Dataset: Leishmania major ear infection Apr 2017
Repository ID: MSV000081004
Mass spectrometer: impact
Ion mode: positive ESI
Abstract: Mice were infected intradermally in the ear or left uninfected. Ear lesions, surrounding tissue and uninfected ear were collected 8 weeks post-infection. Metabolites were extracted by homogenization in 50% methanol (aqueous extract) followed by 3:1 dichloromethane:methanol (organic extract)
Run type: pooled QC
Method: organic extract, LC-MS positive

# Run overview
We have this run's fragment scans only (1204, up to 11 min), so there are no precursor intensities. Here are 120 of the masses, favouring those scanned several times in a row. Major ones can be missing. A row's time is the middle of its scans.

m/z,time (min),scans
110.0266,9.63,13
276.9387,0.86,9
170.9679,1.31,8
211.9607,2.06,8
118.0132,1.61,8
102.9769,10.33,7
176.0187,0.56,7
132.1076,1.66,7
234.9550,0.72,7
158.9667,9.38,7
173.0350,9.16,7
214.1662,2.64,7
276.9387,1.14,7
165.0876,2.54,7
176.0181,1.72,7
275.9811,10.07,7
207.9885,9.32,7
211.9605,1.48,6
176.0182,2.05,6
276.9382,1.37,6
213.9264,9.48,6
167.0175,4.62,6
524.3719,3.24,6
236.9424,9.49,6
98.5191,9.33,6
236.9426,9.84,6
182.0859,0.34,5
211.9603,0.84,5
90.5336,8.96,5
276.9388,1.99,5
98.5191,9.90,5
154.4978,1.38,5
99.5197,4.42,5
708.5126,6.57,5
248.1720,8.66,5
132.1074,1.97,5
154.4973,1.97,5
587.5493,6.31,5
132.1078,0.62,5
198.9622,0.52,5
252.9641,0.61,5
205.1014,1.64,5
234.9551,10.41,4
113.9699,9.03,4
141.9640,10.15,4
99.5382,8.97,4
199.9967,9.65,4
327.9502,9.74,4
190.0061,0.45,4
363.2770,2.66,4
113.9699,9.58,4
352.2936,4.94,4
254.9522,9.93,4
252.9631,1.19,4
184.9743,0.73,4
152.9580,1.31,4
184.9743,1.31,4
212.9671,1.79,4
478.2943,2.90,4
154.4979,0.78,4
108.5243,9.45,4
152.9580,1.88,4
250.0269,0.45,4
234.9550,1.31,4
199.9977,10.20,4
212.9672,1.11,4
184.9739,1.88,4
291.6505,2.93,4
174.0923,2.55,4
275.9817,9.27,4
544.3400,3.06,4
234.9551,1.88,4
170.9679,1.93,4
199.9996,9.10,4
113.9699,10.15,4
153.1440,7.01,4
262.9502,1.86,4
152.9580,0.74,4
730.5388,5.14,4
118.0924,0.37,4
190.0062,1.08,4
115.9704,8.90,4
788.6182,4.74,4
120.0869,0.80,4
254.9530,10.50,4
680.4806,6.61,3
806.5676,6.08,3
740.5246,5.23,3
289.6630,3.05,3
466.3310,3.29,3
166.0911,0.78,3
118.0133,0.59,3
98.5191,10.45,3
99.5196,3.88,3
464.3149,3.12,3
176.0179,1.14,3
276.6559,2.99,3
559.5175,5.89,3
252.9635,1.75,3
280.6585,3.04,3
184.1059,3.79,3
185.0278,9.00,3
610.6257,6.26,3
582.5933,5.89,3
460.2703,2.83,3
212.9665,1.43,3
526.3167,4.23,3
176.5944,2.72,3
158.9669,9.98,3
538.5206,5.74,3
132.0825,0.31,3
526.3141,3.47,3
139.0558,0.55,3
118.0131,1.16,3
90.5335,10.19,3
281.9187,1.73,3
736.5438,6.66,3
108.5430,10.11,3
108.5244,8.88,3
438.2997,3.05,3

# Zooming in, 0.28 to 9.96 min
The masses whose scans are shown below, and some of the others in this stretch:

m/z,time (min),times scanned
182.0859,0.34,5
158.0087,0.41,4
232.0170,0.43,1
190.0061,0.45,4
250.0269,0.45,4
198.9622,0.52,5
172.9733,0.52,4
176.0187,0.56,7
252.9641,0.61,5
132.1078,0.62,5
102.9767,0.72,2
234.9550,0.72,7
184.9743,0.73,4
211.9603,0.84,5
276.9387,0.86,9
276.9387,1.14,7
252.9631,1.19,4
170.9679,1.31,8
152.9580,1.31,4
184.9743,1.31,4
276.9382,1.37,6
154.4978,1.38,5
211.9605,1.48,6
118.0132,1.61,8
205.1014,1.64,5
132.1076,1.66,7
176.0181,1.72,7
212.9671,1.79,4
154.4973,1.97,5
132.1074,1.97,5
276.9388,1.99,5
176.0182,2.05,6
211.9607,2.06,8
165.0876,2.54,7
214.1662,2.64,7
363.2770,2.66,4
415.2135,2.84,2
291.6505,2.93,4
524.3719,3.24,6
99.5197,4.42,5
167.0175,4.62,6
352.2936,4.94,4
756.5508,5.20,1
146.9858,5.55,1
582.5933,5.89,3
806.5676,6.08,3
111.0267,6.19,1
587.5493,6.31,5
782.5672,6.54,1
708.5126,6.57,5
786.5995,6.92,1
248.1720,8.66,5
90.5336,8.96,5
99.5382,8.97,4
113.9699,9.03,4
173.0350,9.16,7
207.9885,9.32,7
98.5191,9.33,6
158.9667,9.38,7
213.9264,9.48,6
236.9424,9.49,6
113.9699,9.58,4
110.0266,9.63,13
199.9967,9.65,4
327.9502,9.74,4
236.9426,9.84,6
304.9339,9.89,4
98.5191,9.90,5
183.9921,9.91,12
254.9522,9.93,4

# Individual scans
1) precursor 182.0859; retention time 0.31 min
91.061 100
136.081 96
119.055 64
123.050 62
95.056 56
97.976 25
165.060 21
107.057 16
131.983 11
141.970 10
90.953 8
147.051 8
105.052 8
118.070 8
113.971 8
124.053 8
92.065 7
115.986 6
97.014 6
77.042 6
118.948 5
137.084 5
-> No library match. No confident formula. Neutral losses: NH3 to 165.060, CH2O2 to 136.081.

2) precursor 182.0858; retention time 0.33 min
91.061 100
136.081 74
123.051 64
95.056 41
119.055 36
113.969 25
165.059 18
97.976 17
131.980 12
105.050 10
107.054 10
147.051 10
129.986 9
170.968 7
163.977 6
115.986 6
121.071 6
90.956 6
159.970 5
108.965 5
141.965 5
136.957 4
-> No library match. No confident formula. Neutral losses: CH2O2 to 136.081, C2H5NO2 to 107.054.

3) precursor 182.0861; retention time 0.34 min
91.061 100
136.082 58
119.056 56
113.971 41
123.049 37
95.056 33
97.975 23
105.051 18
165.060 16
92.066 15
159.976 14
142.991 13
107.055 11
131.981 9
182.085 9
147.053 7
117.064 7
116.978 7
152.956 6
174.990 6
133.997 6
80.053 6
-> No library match. No confident formula. Neutral losses: NH3 to 165.060, CH2O2 to 136.082, C2H5NO2 to 107.055.

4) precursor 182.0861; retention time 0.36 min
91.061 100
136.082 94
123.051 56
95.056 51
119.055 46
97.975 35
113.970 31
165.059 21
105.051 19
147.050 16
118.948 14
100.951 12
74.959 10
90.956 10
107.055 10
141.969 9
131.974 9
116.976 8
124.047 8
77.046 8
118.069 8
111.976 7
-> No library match. No confident formula. Neutral losses: H2O + NH3 to 147.050, CH2O2 to 136.082, C2H5NO2 to 107.055.

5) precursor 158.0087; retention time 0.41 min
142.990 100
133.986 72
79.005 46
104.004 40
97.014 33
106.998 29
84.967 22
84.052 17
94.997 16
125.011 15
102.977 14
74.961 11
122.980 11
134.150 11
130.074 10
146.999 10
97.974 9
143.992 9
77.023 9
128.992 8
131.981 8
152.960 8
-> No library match. No confident formula.

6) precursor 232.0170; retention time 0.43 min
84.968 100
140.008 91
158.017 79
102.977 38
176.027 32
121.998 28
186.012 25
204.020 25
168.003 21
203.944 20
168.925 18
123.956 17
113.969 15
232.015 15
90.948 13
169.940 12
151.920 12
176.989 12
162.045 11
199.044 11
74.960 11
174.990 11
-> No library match. No confident formula. Neutral losses: CH2O2 to 186.012, CH2O2 + H2O to 168.003, C2H2O3 to 158.017.

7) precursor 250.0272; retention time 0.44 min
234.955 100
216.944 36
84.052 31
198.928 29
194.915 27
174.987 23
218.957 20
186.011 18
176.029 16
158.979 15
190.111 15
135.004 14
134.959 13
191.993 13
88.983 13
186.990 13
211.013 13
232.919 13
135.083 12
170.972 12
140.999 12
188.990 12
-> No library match. No confident formula. Neutral losses: C2H2O3 to 176.029.

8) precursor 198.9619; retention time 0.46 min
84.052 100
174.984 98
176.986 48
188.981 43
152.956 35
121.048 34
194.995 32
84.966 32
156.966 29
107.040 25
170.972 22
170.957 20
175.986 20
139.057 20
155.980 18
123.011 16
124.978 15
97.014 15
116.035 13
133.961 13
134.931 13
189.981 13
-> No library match. No confident formula. Neutral losses: CH2O2 to 152.956.

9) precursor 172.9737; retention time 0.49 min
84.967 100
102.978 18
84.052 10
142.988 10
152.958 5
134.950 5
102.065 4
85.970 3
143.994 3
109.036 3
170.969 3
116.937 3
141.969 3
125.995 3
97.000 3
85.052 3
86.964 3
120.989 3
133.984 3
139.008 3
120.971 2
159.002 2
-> Reads as inorganic or metal-containing ion. (p = 0.80)

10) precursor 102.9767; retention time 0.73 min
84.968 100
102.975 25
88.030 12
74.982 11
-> Reads as inorganic or metal-containing ion. (p = 0.80)

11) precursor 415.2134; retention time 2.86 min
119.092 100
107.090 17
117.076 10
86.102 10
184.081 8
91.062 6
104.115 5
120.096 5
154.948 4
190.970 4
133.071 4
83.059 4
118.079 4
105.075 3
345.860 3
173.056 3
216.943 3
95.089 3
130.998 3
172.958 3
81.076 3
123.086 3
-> Ion formula probably C24H31O6+.

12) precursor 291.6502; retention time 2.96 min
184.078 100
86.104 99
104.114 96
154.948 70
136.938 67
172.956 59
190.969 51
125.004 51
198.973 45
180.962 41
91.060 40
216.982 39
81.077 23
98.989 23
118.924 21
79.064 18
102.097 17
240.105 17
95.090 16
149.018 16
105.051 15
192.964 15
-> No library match. No confident formula.

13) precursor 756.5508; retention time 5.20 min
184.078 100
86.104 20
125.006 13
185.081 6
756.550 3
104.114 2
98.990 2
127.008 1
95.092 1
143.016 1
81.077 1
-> Probably PC 34:3, C42H78NO8P, as [M+H]+. This scan alone may not settle the call. (p = 0.70).
Annotated peaks: 184.078 = C12H10NO+; 756.550 = precursor

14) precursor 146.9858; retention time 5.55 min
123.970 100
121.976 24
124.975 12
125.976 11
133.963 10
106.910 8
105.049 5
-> Reads as inorganic or metal-containing ion. (p = 0.80)

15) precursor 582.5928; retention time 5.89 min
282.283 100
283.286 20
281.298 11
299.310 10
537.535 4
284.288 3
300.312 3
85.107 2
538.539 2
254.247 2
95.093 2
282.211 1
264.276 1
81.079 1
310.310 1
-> [M+NH4]+ of C36H72N2O2; probably N-[2-(hexadecanoylamino)ethyl]octadecanamide, CCCCCCCCCCCCCCCCCC(=O)NCCNC(=O)CCCCCCCCCCCCCCC or a near isomer. (p = 0.70).
Annotated peaks: 281.298 = C18H37N2+; 282.283 = C18H36NO+; 299.310 = C18H39N2O+; 537.535 = C34H69N2O2+ (C2H7N lost)

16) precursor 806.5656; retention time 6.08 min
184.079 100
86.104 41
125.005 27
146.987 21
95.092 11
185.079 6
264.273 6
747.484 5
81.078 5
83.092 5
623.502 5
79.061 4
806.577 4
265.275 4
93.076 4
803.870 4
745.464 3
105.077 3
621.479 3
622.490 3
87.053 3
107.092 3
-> Ion formula C46H81NO8P+; adduct and structure open. Much of the strong signal is not assigned to this ion.

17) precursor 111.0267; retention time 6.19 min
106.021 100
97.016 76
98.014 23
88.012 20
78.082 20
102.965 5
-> Ion formula probably C6H7S+. Much of the strong signal is not assigned to this ion.

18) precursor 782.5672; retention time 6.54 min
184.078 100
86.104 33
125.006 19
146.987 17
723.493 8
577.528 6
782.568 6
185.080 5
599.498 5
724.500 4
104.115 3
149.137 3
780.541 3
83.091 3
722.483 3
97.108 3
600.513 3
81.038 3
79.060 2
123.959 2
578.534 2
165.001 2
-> Tentatively the lipid PC 36:4 (C44H80NO8P, [M+H]+). (p = 0.56).
Annotated peaks: 184.078 = C12H10NO+; 723.493 = C41H72O8P+ (C3H9N lost); 782.568 = precursor

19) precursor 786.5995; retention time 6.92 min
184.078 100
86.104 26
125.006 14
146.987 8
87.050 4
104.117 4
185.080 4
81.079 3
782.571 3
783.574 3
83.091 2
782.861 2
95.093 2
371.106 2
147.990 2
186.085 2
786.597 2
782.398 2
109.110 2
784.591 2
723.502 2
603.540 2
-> Ion formula C44H85NO8P+; adduct and structure open. Much of the strong signal is not assigned to this ion.

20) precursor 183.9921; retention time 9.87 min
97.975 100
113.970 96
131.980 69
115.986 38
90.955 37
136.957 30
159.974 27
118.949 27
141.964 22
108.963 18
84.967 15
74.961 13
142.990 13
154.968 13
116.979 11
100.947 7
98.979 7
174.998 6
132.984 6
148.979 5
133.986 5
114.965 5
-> Reads as inorganic or metal-containing ion. (p = 0.80)

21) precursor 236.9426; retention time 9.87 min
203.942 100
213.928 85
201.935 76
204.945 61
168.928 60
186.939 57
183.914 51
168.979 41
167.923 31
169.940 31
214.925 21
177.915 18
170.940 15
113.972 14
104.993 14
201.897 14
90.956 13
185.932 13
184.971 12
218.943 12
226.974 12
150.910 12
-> Reads as inorganic or metal-containing ion. This scan alone may not settle the call. (p = 0.78)

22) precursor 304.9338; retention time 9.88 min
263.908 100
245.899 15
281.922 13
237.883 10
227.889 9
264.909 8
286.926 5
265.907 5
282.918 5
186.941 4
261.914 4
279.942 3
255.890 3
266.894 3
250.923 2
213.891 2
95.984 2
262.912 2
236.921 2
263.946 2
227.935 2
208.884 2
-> Reads as inorganic or metal-containing ion. (p = 0.80)

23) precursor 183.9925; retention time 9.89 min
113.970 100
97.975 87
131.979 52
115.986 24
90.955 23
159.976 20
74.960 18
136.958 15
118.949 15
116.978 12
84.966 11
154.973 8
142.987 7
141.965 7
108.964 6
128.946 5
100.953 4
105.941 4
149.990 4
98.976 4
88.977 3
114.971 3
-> Reads as inorganic or metal-containing ion. (p = 0.80)

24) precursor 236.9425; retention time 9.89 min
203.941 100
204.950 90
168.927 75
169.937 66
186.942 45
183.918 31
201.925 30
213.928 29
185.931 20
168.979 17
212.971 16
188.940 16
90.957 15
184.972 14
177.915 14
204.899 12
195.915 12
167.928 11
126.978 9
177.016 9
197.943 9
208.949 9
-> Reads as inorganic or metal-containing ion. (p = 0.80)

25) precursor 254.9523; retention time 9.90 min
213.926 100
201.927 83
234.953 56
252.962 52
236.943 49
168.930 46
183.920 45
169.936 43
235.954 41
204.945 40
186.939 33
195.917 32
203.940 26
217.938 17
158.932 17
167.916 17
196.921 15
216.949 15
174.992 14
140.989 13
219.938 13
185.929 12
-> Reads as inorganic or metal-containing ion. (p = 0.80)

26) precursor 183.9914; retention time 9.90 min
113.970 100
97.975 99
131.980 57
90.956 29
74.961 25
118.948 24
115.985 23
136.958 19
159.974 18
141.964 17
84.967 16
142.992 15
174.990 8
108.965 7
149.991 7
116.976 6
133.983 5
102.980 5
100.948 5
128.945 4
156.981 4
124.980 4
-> Reads as inorganic or metal-containing ion. (p = 0.80)

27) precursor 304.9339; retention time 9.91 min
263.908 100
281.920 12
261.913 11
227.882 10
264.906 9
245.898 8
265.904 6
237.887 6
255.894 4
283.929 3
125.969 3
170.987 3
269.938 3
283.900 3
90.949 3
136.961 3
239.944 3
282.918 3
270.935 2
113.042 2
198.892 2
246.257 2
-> Reads as inorganic or metal-containing ion. (p = 0.80)

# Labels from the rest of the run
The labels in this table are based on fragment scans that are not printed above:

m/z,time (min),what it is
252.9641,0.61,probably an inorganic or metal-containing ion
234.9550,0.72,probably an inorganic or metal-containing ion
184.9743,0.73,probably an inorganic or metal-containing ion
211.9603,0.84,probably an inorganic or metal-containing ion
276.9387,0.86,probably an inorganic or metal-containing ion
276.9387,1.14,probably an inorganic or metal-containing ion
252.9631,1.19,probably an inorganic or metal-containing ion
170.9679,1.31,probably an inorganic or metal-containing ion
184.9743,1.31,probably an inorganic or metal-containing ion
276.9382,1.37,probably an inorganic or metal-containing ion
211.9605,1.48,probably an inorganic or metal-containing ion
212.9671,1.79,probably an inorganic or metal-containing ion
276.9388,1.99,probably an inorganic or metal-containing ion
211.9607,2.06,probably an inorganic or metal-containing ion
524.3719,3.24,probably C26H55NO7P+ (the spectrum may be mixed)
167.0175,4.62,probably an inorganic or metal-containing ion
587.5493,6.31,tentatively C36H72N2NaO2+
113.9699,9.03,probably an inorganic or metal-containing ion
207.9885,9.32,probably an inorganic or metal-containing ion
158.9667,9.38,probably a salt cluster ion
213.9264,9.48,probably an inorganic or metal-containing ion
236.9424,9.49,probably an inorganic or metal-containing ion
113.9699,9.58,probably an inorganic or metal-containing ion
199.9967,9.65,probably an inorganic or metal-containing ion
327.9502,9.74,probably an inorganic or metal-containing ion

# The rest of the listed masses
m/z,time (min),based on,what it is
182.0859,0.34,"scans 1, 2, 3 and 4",not assigned
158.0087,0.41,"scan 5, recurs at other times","not assigned (perhaps background, or a peak's tail)"
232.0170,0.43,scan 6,not assigned
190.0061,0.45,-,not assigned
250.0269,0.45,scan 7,not assigned
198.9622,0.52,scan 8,not assigned
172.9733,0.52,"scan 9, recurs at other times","probably an inorganic or metal-containing ion (perhaps background, or a peak's tail)"
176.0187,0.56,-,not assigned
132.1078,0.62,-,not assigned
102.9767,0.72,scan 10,probably an inorganic or metal-containing ion
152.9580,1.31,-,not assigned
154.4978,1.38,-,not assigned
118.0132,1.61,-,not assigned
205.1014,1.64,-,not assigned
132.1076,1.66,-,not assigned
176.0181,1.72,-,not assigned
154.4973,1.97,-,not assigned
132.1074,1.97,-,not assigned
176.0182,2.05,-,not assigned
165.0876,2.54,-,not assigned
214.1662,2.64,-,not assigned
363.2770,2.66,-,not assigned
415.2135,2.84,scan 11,tentatively C24H31O6+
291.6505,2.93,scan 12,not assigned
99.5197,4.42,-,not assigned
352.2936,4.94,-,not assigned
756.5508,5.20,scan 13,"likely PC 34:3, C42H78NO8P [M+H]+"
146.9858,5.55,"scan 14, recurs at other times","probably an inorganic or metal-containing ion (perhaps background, or a peak's tail)"
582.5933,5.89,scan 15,"likely N-[2-(hexadecanoylamino)ethyl]octadecanamide or an isomer, C36H72N2O2 [M+NH4]+, usually a lab contaminant"
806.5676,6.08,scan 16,probably C46H81NO8P+ (the spectrum may be mixed)
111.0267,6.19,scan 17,tentatively C6H7S+ (the spectrum may be mixed)
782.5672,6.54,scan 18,"tentatively PC 36:4, C44H80NO8P [M+H]+"
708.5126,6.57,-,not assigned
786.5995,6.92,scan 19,probably C44H85NO8P+ (the spectrum may be mixed)
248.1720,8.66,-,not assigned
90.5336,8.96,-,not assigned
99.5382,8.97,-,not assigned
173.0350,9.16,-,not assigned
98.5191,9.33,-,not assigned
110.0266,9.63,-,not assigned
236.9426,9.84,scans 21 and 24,probably an inorganic or metal-containing ion
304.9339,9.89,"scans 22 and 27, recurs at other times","probably an inorganic or metal-containing ion (perhaps background, or a peak's tail)"
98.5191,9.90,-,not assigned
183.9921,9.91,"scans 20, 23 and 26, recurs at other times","probably an inorganic or metal-containing ion (perhaps background, or a peak's tail)"
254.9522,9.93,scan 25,probably an inorganic or metal-containing ion